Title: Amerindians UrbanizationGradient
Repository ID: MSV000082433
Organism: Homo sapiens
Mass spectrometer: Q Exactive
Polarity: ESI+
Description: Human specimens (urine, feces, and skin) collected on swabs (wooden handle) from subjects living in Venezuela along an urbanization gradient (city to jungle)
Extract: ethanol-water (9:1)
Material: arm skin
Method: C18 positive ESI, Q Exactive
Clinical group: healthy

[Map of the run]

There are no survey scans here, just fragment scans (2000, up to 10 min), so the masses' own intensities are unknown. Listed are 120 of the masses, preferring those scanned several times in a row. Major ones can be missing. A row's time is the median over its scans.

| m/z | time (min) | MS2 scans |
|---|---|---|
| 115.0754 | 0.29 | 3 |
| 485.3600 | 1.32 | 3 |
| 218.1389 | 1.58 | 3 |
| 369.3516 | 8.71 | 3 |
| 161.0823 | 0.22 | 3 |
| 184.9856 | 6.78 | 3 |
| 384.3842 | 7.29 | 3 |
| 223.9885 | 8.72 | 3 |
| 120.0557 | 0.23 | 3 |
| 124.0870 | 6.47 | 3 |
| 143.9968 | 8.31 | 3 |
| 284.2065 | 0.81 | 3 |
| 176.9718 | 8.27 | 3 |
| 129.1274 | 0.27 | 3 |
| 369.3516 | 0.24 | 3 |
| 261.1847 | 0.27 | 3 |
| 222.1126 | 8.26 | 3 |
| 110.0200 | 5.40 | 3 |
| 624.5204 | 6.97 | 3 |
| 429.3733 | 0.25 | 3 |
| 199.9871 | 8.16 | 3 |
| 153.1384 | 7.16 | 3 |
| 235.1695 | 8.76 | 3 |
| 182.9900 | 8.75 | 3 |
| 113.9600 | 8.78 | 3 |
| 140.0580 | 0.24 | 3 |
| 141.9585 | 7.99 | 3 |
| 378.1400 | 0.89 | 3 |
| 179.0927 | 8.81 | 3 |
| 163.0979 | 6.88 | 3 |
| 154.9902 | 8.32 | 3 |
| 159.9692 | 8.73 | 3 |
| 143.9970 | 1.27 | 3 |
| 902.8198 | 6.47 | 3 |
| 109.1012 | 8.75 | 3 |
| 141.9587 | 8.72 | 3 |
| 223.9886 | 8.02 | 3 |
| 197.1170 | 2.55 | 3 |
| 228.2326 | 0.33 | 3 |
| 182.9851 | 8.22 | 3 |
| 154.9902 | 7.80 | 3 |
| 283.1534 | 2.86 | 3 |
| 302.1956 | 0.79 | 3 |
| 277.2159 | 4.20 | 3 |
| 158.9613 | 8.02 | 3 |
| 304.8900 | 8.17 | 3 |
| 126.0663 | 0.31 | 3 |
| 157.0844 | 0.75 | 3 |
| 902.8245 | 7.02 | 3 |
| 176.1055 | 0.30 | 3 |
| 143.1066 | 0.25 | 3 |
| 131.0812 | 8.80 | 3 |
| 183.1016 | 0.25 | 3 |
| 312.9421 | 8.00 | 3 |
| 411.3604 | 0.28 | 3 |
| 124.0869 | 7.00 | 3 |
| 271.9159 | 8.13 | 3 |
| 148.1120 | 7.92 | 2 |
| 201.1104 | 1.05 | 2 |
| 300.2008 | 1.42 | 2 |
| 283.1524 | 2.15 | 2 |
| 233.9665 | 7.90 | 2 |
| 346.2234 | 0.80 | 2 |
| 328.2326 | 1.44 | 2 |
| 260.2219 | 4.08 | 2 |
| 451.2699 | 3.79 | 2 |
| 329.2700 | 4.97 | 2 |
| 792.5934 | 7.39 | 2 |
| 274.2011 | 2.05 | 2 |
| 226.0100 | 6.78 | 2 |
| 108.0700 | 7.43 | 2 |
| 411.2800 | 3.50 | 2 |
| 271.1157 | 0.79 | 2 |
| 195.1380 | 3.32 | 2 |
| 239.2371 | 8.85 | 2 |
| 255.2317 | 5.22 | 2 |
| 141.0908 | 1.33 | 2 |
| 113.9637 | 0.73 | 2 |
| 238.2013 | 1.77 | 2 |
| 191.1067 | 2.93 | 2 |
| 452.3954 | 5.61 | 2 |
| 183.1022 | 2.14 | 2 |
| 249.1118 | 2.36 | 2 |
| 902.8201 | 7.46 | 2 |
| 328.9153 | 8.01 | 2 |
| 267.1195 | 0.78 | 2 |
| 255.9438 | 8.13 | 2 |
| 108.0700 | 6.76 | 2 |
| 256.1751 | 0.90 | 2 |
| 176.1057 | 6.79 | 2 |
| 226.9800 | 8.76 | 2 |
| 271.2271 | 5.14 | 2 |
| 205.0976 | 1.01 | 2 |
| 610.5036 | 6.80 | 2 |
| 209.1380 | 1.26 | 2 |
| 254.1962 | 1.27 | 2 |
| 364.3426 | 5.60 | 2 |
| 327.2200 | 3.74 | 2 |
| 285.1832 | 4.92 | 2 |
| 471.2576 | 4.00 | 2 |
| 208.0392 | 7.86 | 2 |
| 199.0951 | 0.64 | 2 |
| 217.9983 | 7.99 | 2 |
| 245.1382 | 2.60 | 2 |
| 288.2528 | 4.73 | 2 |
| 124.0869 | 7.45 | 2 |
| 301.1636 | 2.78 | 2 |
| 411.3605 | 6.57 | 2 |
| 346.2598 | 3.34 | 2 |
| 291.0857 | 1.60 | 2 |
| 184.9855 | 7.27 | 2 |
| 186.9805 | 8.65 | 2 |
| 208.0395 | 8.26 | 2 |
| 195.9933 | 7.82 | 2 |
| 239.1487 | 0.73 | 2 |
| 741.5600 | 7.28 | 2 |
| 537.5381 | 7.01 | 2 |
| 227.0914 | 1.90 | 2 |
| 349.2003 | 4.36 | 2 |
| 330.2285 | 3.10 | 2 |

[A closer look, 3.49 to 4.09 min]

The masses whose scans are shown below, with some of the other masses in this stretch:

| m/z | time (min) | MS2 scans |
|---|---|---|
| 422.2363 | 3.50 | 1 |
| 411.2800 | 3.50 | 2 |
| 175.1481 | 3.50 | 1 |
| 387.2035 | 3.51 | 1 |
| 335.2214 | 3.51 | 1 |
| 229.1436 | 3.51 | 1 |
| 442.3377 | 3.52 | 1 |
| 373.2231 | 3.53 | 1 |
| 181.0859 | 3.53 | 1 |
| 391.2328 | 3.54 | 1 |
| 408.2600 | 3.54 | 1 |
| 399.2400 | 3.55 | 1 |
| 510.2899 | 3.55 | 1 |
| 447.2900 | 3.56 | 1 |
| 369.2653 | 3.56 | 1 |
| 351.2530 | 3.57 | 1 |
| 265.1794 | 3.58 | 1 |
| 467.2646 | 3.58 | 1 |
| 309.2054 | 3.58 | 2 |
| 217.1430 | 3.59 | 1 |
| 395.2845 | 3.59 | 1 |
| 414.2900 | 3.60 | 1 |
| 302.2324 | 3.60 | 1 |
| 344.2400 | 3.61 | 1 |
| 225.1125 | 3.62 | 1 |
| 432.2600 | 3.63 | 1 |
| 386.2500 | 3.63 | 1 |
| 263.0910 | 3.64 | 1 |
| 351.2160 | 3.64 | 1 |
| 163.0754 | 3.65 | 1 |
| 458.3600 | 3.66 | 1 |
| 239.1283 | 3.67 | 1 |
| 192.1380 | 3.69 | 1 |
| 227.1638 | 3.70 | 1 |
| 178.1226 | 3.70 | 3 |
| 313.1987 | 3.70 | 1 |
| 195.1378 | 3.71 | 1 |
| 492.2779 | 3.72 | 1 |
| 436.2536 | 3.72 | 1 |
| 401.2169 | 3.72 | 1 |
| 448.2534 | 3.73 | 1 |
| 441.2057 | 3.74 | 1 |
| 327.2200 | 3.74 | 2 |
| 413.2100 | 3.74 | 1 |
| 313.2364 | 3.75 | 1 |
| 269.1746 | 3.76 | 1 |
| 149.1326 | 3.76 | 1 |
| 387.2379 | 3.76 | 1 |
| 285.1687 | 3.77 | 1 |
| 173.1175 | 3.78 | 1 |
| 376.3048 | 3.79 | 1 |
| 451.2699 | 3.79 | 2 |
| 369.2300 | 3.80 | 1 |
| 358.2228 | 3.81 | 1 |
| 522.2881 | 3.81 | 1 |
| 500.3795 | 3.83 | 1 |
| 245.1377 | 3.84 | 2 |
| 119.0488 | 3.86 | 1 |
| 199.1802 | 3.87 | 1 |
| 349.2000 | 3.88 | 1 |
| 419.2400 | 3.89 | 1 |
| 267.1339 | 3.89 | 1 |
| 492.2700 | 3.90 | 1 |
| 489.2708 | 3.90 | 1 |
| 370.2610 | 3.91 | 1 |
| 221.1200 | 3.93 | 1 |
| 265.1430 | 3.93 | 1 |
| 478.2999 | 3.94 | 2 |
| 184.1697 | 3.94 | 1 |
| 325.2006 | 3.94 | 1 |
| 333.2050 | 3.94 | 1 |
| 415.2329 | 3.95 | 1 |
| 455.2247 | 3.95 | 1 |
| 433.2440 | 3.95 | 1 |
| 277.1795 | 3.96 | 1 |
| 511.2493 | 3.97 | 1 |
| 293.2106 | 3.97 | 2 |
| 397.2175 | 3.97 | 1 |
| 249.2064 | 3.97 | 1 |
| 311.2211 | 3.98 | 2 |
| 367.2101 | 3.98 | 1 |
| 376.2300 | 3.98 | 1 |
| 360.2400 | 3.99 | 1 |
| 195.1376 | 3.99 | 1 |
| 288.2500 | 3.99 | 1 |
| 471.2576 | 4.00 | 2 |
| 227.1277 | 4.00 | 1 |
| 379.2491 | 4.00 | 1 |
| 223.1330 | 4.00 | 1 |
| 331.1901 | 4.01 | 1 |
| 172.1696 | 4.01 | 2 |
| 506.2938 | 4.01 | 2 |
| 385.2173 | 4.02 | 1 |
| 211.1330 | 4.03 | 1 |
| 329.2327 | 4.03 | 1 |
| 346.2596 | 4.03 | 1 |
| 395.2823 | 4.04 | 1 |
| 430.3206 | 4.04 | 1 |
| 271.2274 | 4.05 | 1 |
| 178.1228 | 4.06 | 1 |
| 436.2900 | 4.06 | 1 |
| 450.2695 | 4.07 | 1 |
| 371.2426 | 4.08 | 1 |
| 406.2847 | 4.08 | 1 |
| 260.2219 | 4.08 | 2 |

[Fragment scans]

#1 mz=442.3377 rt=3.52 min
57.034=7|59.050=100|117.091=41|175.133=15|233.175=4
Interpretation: [M+NH4]+ of C21H44O8, probably PPG (7), CC(O)COC(C)COC(C)COC(C)COC(C)COC(C)COC(C)CO. Confidence 0.86. Class: Organooxygen compounds.
Annotated peaks:
57.034 = C3H5O+
59.050 = C3H7O+
117.091 = C6H13O2+
175.133 = C9H19O3+
233.175 = C12H25O4+
Candidates for C21H44O8 [M+NH4]+, with the chance of each:
PPG (7), CC(O)COC(C)COC(C)COC(C)COC(C)COC(C)COC(C)CO, p=86%
CC(O)COCC(C)OCC(C)OCC(C)OCC(C)OCC(C)OCC(C)O, p=3%
other, p=11%

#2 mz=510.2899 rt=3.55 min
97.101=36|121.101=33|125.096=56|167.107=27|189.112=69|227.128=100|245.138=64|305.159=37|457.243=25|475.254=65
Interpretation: C23H44NO11+; most likely C23H40O11 as [M+NH4]+. No structure assigned. Confidence 1.00.
Annotated peaks:
97.101 = C7H13+
125.096 = C8H13O+
167.107 = C10H15O2+
189.112 = C9H17O4+
227.128 = C12H19O4+
245.138 = C12H21O5+
305.159 = C14H25O7+
457.243 = C23H37O9+
475.254 = C23H39O10+

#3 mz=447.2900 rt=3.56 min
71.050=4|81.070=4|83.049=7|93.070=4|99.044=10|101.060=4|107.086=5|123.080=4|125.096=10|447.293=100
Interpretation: Appears at about the same time as scan 1, and together they fit one molecule, C21H44O8, as [M+NH4]+ there and [M+Na]+ here. [M+Na]+ of C21H44O8; best candidate, uncertain: PPG (7), CC(O)COC(C)COC(C)COC(C)COC(C)COC(C)COC(C)CO. This ion alone may not settle the call. Confidence 0.57.
Annotated peaks:
71.050 = C4H7O+
81.070 = C6H9+
83.049 = C5H7O+
93.070 = C7H9+
99.044 = C5H7O2+
101.060 = C5H9O2+
107.086 = C8H11+
123.080 = C8H11O+
125.096 = C8H13O+
447.293 = precursor

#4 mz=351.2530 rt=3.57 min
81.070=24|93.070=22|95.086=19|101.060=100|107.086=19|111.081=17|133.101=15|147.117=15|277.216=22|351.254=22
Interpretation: Ion formula probably C21H35O4+. Confidence 0.56.
Annotated peaks:
81.070 = C6H9+
93.070 = C7H9+
95.086 = C7H11+
101.060 = C5H9O2+
107.086 = C8H11+
111.081 = C7H11O+
133.101 = C10H13+
147.117 = C11H15+
277.216 = C18H29O2+
351.254 = precursor

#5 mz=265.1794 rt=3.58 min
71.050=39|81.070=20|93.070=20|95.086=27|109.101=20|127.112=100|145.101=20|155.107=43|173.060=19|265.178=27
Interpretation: Composition C16H25O3+; not identified further. Confidence 0.98.
Annotated peaks:
71.050 = C4H7O+
81.070 = C6H9+
93.070 = C7H9+
95.086 = C7H11+
109.101 = C8H13+
127.112 = C8H15O+
145.101 = C11H13+
155.107 = C9H15O2+
265.178 = precursor

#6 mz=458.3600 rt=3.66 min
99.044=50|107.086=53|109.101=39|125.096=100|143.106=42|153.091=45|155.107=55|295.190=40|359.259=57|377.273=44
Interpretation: Low-mass fragments fit 109.101 C8H13+, 107.086 C8H11+. Tentative formulas, best first: C29H48NO3+, score 0.24.

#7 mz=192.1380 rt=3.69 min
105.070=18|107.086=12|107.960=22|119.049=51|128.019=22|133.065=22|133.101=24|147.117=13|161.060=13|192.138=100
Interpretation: C12H18NO+; most likely C12H17NO as [M+H]+. No structure assigned. Confidence 0.84.
Annotated peaks:
105.070 = C8H9+
107.086 = C8H11+
119.049 = C8H7O+
133.065 = C9H9O+
133.101 = C10H13+
147.117 = C11H15+
192.138 = precursor

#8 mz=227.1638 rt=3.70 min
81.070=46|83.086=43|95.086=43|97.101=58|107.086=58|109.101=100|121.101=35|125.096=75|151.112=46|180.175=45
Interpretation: C13H23O3+; most likely C13H22O3 as [M+H]+. No structure assigned. Confidence 0.80.
Annotated peaks:
81.070 = C6H9+
83.086 = C6H11+
95.086 = C7H11+
97.101 = C7H13+
107.086 = C8H11+
109.101 = C8H13+
125.096 = C8H13O+
151.112 = C10H15O+

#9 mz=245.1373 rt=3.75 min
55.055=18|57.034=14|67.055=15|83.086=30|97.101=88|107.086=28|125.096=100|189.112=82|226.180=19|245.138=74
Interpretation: Composition C12H21O5+; not identified further. Confidence 1.00.
Annotated peaks:
55.055 = C4H7+
57.034 = C3H5O+
67.055 = C5H7+
83.086 = C6H11+
97.101 = C7H13+
107.086 = C8H11+
125.096 = C8H13O+
189.112 = C9H17O4+
245.138 = precursor

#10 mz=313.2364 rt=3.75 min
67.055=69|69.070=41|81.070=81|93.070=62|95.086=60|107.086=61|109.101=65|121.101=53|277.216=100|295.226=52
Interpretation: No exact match. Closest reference: FA 18:2;O3 ([M+H-H2O]+ 311.2217), shifted by +2.0157 (+H2). 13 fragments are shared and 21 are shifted. That gives C18H33O4+. Most simply two more hydrogens (a reduced form), position undetermined. The link is tentative.
Annotated peaks:
67.055 = C5H7+
69.070 = C5H9+
81.070 = C6H9+
93.070 = C7H9+
95.086 = C7H11+
107.086 = C8H11+
109.101 = C8H13+
277.216 = C18H29O2+
295.226 = C18H31O3+

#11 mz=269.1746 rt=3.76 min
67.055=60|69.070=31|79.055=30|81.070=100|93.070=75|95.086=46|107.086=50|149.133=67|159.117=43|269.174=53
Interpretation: Composition C15H25O4+; not identified further. Confidence 1.00.
Annotated peaks:
67.055 = C5H7+
69.070 = C5H9+
79.055 = C6H7+
81.070 = C6H9+
93.070 = C7H9+
95.086 = C7H11+
107.086 = C8H11+
149.133 = C11H17+
159.117 = C12H15+
269.174 = precursor

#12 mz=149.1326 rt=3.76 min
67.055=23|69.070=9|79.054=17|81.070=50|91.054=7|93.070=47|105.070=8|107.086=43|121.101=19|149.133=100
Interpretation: Composition C11H17+; not identified further. Confidence 1.00.
Annotated peaks:
67.055 = C5H7+
69.070 = C5H9+
79.054 = C6H7+
81.070 = C6H9+
91.054 = C7H7+
93.070 = C7H9+
105.070 = C8H9+
107.086 = C8H11+
149.133 = precursor

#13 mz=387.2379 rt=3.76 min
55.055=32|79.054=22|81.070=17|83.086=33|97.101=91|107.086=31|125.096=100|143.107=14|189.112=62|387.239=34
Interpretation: Composition C20H35O7+; not identified further. Confidence 1.00.
Annotated peaks:
55.055 = C4H7+
79.054 = C6H7+
81.070 = C6H9+
83.086 = C6H11+
97.101 = C7H13+
107.086 = C8H11+
125.096 = C8H13O+
143.107 = C8H15O2+
189.112 = C9H17O4+
387.239 = precursor

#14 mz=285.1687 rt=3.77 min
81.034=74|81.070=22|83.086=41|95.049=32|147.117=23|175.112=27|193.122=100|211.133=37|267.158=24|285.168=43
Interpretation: Composition C15H25O5+; not identified further. Confidence 1.00. Class: Fatty Acyls.
Annotated peaks:
81.034 = C5H5O+
81.070 = C6H9+
83.086 = C6H11+
95.049 = C6H7O+
147.117 = C11H15+
175.112 = C12H15O+
193.122 = C12H17O2+
211.133 = C12H19O3+
267.158 = C15H23O4+
285.168 = precursor

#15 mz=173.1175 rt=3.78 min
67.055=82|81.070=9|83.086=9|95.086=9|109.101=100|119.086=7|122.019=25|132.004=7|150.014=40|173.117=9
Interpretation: C9H17O3+; most likely C9H16O3 as [M+H]+. No structure assigned. Confidence 0.95.
Annotated peaks:
67.055 = C5H7+
81.070 = C6H9+
83.086 = C6H11+
95.086 = C7H11+
109.101 = C8H13+
119.086 = C9H11+
173.117 = precursor
Candidates for C9H16O3 [M+H]+, with the chance of each:
FA 9:1+1O, O=CCCCCCCCC(=O)O, p=11%
other, p=89%

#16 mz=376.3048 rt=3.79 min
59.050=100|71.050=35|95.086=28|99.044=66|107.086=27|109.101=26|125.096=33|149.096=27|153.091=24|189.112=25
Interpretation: C20H42NO5+; most likely C20H38O5 as [M+NH4]+. No structure assigned. Confidence 0.80.
Annotated peaks:
59.050 = C3H7O+
71.050 = C4H7O+
95.086 = C7H11+
99.044 = C5H7O2+
107.086 = C8H11+
109.101 = C8H13+
125.096 = C8H13O+
149.096 = C10H13O+
153.091 = C9H13O2+
189.112 = C9H17O4+

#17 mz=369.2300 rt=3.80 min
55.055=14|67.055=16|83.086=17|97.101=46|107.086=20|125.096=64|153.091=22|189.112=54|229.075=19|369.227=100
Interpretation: Composition C20H33O6+; not identified further. Confidence 0.98.
Annotated peaks:
55.055 = C4H7+
67.055 = C5H7+
83.086 = C6H11+
97.101 = C7H13+
107.086 = C8H11+
125.096 = C8H13O+
153.091 = C9H13O2+
189.112 = C9H17O4+
369.227 = precursor

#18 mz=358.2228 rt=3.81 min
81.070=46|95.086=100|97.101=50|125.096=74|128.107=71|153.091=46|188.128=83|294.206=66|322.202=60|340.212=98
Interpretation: Composition C18H32NO6+; not identified further. Confidence 0.98. Class: Fatty Acyls.
Annotated peaks:
81.070 = C6H9+
95.086 = C7H11+
97.101 = C7H13+
125.096 = C8H13O+
128.107 = C7H14NO+
153.091 = C9H13O2+
188.128 = C9H18NO3+
294.206 = C17H28NO3+
322.202 = C18H28NO4+
340.212 = C18H30NO5+

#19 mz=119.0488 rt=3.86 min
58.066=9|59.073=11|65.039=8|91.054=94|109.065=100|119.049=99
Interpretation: Composition C8H7O+; not identified further. May be an in-source fragment.

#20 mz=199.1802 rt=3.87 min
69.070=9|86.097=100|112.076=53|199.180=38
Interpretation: C11H23N2O+; most likely C11H22N2O as [M+H]+. No structure assigned. Confidence 0.98. Class: Piperidines.
Annotated peaks:
69.070 = C5H9+
86.097 = C5H12N+
112.076 = C6H10NO+
199.180 = precursor
Candidates for C11H22N2O [M+H]+, with the chance of each:
N-(3-methylbutyl)piperidine-1-carboxamide, CC(C)CCNC(=O)N1CCCCC1, p=26%
N-(2-methylbutyl)piperidine-1-carboxamide, CCC(C)CNC(=O)N1CCCCC1, p=8%
N-pentylpiperidine-1-carboxamide, CCCCCNC(=O)N1CCCCC1, p=8%
N-(2,2-dimethylpropyl)piperidine-1-carboxamide, CC(C)(C)CNC(=O)N1CCCCC1, p=3%
other, p=55%

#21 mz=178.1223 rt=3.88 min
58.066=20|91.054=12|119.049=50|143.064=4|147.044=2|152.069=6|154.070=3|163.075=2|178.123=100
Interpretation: Composition C11H16NO+; not identified further. Confidence 1.00.
Annotated peaks:
58.066 = C3H8N+
91.054 = C7H7+
119.049 = C8H7O+
178.123 = precursor
Candidates for C11H16NO [M]+, with the chance of each:
(3-formylphenyl)methyl-trimethylazanium, C[N+](C)(C)Cc1cccc(C=O)c1, p=30%
(2-formylphenyl)methyl-trimethylazanium, C[N+](C)(C)Cc1ccccc1C=O, p=27%
trimethyl(phenacyl)azanium, C[N+](C)(C)CC(=O)c1ccccc1, p=16%
(4-formylphenyl)methyl-trimethylazanium, C[N+](C)(C)Cc1ccc(C=O)cc1, p=4%
other, p=23%

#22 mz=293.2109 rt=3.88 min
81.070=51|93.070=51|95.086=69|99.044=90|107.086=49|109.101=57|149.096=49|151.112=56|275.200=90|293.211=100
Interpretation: Composition C18H29O3+; not identified further. Confidence 1.00. Class: Fatty Acyls.
Annotated peaks:
81.070 = C6H9+
93.070 = C7H9+
95.086 = C7H11+
99.044 = C5H7O2+
107.086 = C8H11+
109.101 = C8H13+
149.096 = C10H13O+
151.112 = C10H15O+
275.200 = C18H27O2+
293.211 = precursor

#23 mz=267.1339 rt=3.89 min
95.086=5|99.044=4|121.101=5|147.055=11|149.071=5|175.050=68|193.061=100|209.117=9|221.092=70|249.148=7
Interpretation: C13H19N2O4+; most likely C13H18N2O4 as [M+H]+. No structure assigned. Confidence 0.96.
Annotated peaks:
95.086 = C7H11+
99.044 = C5H7O2+
147.055 = C8H7N2O+
149.071 = C8H9N2O+
193.061 = C9H9N2O3+
209.117 = C12H17O3+
221.092 = C11H13N2O3+
Candidates for C13H18N2O4 [M+H]+, with the chance of each:
N,N-bis(ethoxycarbonyl)-4-methyl-1,3-phenylenediamine, CCOC(=O)Nc1ccc(C)c(NC(=O)OCC)c1, p=12%
other, p=88%

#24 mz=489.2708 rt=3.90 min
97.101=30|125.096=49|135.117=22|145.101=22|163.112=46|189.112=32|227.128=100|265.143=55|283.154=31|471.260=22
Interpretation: Composition C24H41O10+; not identified further. Confidence 0.98.
Annotated peaks:
97.101 = C7H13+
125.096 = C8H13O+
135.117 = C10H15+
145.101 = C11H13+
163.112 = C11H15O+
189.112 = C9H17O4+
227.128 = C12H19O4+
265.143 = C15H21O4+
283.154 = C15H23O5+
471.260 = C24H39O9+

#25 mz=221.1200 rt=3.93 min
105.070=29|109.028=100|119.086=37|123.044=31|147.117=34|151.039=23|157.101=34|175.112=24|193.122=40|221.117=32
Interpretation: Composition C13H17O3+; not identified further. Confidence 0.92.
Annotated peaks:
105.070 = C8H9+
109.028 = C6H5O2+
119.086 = C9H11+
123.044 = C7H7O2+
147.117 = C11H15+
151.039 = C8H7O3+
157.101 = C12H13+
175.112 = C12H15O+
193.122 = C12H17O2+
221.117 = precursor

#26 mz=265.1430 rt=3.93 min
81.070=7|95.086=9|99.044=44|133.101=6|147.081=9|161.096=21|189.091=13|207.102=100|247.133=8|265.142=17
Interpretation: Composition C15H21O4+; not identified further. Confidence 1.00.
Annotated peaks:
81.070 = C6H9+
95.086 = C7H11+
99.044 = C5H7O2+
133.101 = C10H13+
147.081 = C10H11O+
161.096 = C11H13O+
189.091 = C12H13O2+
207.102 = C12H15O3+
247.133 = C15H19O3+
265.142 = precursor

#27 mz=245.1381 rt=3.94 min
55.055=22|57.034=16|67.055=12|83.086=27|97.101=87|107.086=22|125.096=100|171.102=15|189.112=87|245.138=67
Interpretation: Composition C12H21O5+; not identified further. Confidence 1.00.
Annotated peaks:
55.055 = C4H7+
57.034 = C3H5O+
67.055 = C5H7+
83.086 = C6H11+
97.101 = C7H13+
107.086 = C8H11+
125.096 = C8H13O+
171.102 = C9H15O3+
189.112 = C9H17O4+
245.138 = precursor

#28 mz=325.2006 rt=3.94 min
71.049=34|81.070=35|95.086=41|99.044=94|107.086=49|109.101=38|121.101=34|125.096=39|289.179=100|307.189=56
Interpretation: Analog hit: FA 18:2;O3 | [M+H-2H2O]+ | delta +31.9898 | +O2. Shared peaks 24, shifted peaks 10. That gives C18H29O5+. The formula is firmer than the structure.
Annotated peaks:
81.070 = C6H9+
95.086 = C7H11+
99.044 = C5H7O2+
107.086 = C8H11+
109.101 = C8H13+
125.096 = C8H13O+
289.179 = C18H25O3+
307.189 = C18H27O4+

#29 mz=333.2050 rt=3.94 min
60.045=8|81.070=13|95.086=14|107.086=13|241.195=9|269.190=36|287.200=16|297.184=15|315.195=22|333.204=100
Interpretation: Composition C20H29O4+; not identified further. Confidence 1.00.
Annotated peaks:
81.070 = C6H9+
95.086 = C7H11+
107.086 = C8H11+
241.195 = C18H25+
269.190 = C19H25O+
287.200 = C19H27O2+
297.184 = C20H25O2+
315.195 = C20H27O3+
333.204 = precursor

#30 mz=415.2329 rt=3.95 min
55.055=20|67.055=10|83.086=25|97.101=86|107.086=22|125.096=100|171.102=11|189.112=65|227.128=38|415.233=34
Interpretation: Composition C21H35O8+; not identified further. Confidence 0.94.
Annotated peaks:
55.055 = C4H7+
67.055 = C5H7+
83.086 = C6H11+
97.101 = C7H13+
107.086 = C8H11+
125.096 = C8H13O+
171.102 = C9H15O3+
189.112 = C9H17O4+
227.128 = C12H19O4+
415.233 = precursor

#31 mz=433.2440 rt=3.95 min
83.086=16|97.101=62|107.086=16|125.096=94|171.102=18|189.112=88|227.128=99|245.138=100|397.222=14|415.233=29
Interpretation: Ion formula probably C21H37O9+.
Annotated peaks:
83.086 = C6H11+
97.101 = C7H13+
107.086 = C8H11+
125.096 = C8H13O+
171.102 = C9H15O3+
189.112 = C9H17O4+
227.128 = C12H19O4+
245.138 = C12H21O5+
397.222 = C21H33O7+
415.233 = C21H35O8+

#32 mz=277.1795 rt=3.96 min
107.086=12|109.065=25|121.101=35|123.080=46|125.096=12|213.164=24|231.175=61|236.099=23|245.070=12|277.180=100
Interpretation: Composition C17H25O3+; not identified further. Confidence 1.00.
Annotated peaks:
107.086 = C8H11+
109.065 = C7H9O+
123.080 = C8H11O+
125.096 = C8H13O+
213.164 = C16H21+
231.175 = C16H23O+
277.180 = precursor

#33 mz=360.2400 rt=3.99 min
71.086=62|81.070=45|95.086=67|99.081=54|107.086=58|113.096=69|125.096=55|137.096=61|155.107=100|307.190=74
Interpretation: C18H34NO6+; most likely C18H30O6 as [M+NH4]+. No structure assigned. Confidence 0.96.
Annotated peaks:
71.086 = C5H11+
81.070 = C6H9+
95.086 = C7H11+
99.081 = C6H11O+
107.086 = C8H11+
113.096 = C7H13O+
125.096 = C8H13O+
137.096 = C9H13O+
155.107 = C9H15O2+
307.190 = C18H27O4+

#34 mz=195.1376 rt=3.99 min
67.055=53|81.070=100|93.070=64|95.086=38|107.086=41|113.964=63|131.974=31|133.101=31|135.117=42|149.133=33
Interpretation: Composition C12H19O2+; not identified further. Confidence 1.00.
Annotated peaks:
67.055 = C5H7+
81.070 = C6H9+
93.070 = C7H9+
95.086 = C7H11+
107.086 = C8H11+
133.101 = C10H13+
135.117 = C10H15+
149.133 = C11H17+

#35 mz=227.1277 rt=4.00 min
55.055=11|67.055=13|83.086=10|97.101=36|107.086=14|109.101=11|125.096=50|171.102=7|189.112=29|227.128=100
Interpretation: Composition C12H19O4+; not identified further. Confidence 1.00.
Annotated peaks:
55.055 = C4H7+
67.055 = C5H7+
83.086 = C6H11+
97.101 = C7H13+
107.086 = C8H11+
109.101 = C8H13+
125.096 = C8H13O+
171.102 = C9H15O3+
189.112 = C9H17O4+
227.128 = precursor

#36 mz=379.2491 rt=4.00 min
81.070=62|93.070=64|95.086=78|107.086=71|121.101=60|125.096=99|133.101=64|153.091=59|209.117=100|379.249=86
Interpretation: C22H35O5+; most likely C22H34O5 as [M+H]+. No structure assigned. Confidence 0.82.
Annotated peaks:
81.070 = C6H9+
93.070 = C7H9+
95.086 = C7H11+
107.086 = C8H11+
125.096 = C8H13O+
133.101 = C10H13+
153.091 = C9H13O2+
209.117 = C12H17O3+
379.249 = precursor

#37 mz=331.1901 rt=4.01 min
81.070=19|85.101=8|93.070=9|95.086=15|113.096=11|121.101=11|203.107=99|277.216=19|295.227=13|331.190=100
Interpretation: Composition C20H27O4+; not identified further. Confidence 1.00. Class: Prenol lipids.
Annotated peaks:
81.070 = C6H9+
85.101 = C6H13+
93.070 = C7H9+
95.086 = C7H11+
113.096 = C7H13O+
203.107 = C13H15O2+
331.190 = precursor

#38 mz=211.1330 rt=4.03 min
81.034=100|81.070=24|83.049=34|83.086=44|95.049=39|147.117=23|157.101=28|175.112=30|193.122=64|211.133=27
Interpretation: Composition C12H19O3+; not identified further. Confidence 1.00.
Annotated peaks:
81.034 = C5H5O+
81.070 = C6H9+
83.049 = C5H7O+
83.086 = C6H11+
95.049 = C6H7O+
147.117 = C11H15+
157.101 = C12H13+
175.112 = C12H15O+
193.122 = C12H17O2+
211.133 = precursor

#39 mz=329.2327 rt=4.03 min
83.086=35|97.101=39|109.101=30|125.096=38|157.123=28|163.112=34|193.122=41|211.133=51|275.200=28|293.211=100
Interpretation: Composition C18H33O5+; not identified further. Confidence 0.99.
Annotated peaks:
83.086 = C6H11+
97.101 = C7H13+
109.101 = C8H13+
125.096 = C8H13O+
157.123 = C9H17O2+
163.112 = C11H15O+
211.133 = C12H19O3+
275.200 = C18H27O2+
293.211 = C18H29O3+

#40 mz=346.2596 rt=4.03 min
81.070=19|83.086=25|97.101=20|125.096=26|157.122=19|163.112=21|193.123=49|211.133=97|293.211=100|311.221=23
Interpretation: C18H36NO5+; most likely C18H32O5 as [M+NH4]+. No structure assigned. Confidence 0.99.
Annotated peaks:
81.070 = C6H9+
83.086 = C6H11+
97.101 = C7H13+
125.096 = C8H13O+
157.122 = C9H17O2+
163.112 = C11H15O+
293.211 = C18H29O3+
311.221 = C18H31O4+

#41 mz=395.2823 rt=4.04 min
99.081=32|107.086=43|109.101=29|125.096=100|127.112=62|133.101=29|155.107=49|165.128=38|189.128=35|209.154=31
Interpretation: Composition C23H39O5+; not identified further. Confidence 0.98.
Annotated peaks:
99.081 = C6H11O+
107.086 = C8H11+
109.101 = C8H13+
125.096 = C8H13O+
127.112 = C8H15O+
133.101 = C10H13+
155.107 = C9H15O2+
165.128 = C11H17O+
189.128 = C13H17O+
209.154 = C13H21O2+

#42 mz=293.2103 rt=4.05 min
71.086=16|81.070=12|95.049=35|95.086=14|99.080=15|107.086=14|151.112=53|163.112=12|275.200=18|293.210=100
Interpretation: Composition C18H29O3+; not identified further. Confidence 1.00.
Annotated peaks:
71.086 = C5H11+
81.070 = C6H9+
95.049 = C6H7O+
95.086 = C7H11+
99.080 = C6H11O+
107.086 = C8H11+
151.112 = C10H15O+
163.112 = C11H15O+
275.200 = C18H27O2+
293.210 = precursor

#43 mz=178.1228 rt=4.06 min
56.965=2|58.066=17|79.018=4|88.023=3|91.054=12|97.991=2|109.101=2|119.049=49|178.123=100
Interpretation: Composition C11H16NO+; not identified further. Confidence 1.00.
Annotated peaks:
58.066 = C3H8N+
79.018 = C5H3O+
91.054 = C7H7+
109.101 = C8H13+
119.049 = C8H7O+
178.123 = precursor
Candidates for C11H16NO [M]+, with the chance of each:
(2-formylphenyl)methyl-trimethylazanium, C[N+](C)(C)Cc1ccccc1C=O, p=16%
trimethyl(phenacyl)azanium, C[N+](C)(C)CC(=O)c1ccccc1, p=9%
(3-formylphenyl)methyl-trimethylazanium, C[N+](C)(C)Cc1cccc(C=O)c1, p=6%
other, p=69%

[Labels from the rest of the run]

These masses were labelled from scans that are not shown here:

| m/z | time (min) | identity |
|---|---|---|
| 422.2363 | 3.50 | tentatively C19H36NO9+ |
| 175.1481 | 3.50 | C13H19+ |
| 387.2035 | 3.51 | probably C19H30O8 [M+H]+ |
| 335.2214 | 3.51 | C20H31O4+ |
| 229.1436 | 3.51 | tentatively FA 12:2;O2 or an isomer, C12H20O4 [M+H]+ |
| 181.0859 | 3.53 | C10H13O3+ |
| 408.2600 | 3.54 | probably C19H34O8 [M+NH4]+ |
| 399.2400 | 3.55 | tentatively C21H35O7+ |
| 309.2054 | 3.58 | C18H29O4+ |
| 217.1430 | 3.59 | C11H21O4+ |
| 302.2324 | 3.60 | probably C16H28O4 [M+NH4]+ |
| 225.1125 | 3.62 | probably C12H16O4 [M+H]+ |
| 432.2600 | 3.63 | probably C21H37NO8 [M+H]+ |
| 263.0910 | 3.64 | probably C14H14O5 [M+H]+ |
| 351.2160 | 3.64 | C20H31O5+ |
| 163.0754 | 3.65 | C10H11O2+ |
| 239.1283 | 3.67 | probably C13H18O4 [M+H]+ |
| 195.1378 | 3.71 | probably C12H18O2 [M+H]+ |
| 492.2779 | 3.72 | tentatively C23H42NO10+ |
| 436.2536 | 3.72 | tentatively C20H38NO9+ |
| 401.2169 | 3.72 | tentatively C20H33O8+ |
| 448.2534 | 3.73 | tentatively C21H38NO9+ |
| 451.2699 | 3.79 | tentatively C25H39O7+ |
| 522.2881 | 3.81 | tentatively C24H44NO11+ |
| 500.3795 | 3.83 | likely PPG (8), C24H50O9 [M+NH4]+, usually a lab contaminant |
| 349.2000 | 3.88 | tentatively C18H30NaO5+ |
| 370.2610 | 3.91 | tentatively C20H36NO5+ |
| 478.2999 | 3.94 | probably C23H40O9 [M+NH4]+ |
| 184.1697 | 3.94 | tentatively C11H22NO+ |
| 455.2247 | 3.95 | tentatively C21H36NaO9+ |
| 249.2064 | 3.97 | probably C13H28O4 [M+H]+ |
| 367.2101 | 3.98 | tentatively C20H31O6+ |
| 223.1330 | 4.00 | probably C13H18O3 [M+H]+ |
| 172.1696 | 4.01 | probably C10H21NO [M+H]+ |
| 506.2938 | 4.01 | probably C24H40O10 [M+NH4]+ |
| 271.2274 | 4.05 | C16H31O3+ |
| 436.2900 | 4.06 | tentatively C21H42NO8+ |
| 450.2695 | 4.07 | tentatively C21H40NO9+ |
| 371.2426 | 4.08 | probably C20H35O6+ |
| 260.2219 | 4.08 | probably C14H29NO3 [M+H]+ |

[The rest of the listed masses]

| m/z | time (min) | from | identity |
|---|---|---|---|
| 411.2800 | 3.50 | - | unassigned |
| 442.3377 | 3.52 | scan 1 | likely PPG (7), C21H44O8 [M+NH4]+, usually a lab contaminant |
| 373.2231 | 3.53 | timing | probably [M+H-H2O]+ of the molecule that gives 408.2600 (C19H34O8) |
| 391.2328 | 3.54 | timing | probably [M+H]+ of the molecule that gives 408.2600 (C19H34O8) |
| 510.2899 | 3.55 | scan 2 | probably C23H40O11 [M+NH4]+ |
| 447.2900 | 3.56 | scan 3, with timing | probably [M+Na]+ of the molecule that gives 442.3377 (likely PPG (7)), usually a lab contaminant |
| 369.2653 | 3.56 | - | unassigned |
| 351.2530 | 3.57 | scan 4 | tentatively C21H35O4+ |
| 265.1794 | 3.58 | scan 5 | C16H25O3+ |
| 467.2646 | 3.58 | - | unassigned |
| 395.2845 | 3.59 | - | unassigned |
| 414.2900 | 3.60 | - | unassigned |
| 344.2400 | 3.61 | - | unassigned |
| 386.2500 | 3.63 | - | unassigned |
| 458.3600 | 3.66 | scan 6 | unassigned |
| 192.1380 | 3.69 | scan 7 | probably C12H17NO [M+H]+ |
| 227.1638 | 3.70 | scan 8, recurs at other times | probably C13H22O3 [M+H]+ (perhaps background, or a peak's tail) |
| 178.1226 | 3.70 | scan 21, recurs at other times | C11H16NO+ (perhaps background, or a peak's tail) |
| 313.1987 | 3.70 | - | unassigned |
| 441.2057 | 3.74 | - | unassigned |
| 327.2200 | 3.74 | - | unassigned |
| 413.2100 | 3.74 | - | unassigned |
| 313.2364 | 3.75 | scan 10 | C18H33O4+ |
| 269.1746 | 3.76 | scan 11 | C15H25O4+ |
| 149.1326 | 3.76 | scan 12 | C11H17+ |
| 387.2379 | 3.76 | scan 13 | C20H35O7+ |
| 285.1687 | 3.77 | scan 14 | C15H25O5+ |
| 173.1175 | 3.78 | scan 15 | probably C9H16O3 [M+H]+ |
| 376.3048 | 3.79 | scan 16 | probably C20H38O5 [M+NH4]+ |
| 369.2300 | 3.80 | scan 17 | C20H33O6+ |
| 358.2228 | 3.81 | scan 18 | C18H32NO6+ |
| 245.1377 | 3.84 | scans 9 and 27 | C12H21O5+ |
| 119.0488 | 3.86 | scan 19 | probably C8H7O+ |
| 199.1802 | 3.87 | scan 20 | probably C11H22N2O [M+H]+ |
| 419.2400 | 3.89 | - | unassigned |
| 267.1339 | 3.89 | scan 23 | probably C13H18N2O4 [M+H]+ |
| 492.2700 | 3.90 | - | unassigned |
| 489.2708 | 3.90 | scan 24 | C24H41O10+ |
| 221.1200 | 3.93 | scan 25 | C13H17O3+ |
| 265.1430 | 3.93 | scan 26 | C15H21O4+ |
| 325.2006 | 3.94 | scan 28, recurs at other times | C18H29O5+ (perhaps background, or a peak's tail) |
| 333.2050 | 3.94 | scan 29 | C20H29O4+ |
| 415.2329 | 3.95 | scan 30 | C21H35O8+ |
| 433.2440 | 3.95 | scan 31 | tentatively C21H37O9+ |
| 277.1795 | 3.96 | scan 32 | C17H25O3+ |
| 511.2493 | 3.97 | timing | probably [M+Na]+ of the molecule that gives 506.2938 (C24H40O10) |
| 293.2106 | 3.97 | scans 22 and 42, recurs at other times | C18H29O3+ (perhaps background, or a peak's tail) |
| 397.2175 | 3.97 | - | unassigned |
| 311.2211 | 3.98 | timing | probably [M+H-H2O]+ of the molecule that gives 346.2596 (C18H32O5) |
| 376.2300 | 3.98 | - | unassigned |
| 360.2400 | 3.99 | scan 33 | probably C18H30O6 [M+NH4]+ |
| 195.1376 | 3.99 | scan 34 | C12H19O2+ |
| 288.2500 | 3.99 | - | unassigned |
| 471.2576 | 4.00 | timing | probably [M+H-H2O]+ of the molecule that gives 506.2938 (C24H40O10) |
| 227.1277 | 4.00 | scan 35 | C12H19O4+ |
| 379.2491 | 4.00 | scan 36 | probably C22H34O5 [M+H]+ |
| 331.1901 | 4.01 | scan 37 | C20H27O4+ |
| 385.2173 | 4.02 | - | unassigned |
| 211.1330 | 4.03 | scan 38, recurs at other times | C12H19O3+ (perhaps background, or a peak's tail) |
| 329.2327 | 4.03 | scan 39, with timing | probably [M+H]+ of the molecule that gives 346.2596 (C18H32O5) |
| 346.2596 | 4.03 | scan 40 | probably C18H32O5 [M+NH4]+ |
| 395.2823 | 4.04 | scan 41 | C23H39O5+ |
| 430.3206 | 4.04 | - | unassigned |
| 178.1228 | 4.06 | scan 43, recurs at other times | C11H16NO+ (perhaps background, or a peak's tail) |
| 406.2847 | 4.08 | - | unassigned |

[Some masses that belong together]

- At 3.52 min, 2 masses probably come from one molecule, likely PPG (7) (C21H44O8), usually a lab contaminant: 442.3377 [M+NH4]+ and 447.2900 [M+Na]+.
- At 3.54 min, 3 masses probably come from one molecule, C19H34O8: 408.2600 [M+NH4]+, 391.2328 [M+H]+ and 373.2231 [M+H-H2O]+.
- At 4.01 min, 3 masses probably come from one molecule, C24H40O10: 506.2938 [M+NH4]+, 511.2493 [M+Na]+ and 471.2576 [M+H-H2O]+.
- At 4.03 min, 3 masses probably come from one molecule, C18H32O5: 346.2596 [M+NH4]+, 329.2327 [M+H]+ and 311.2211 [M+H-H2O]+.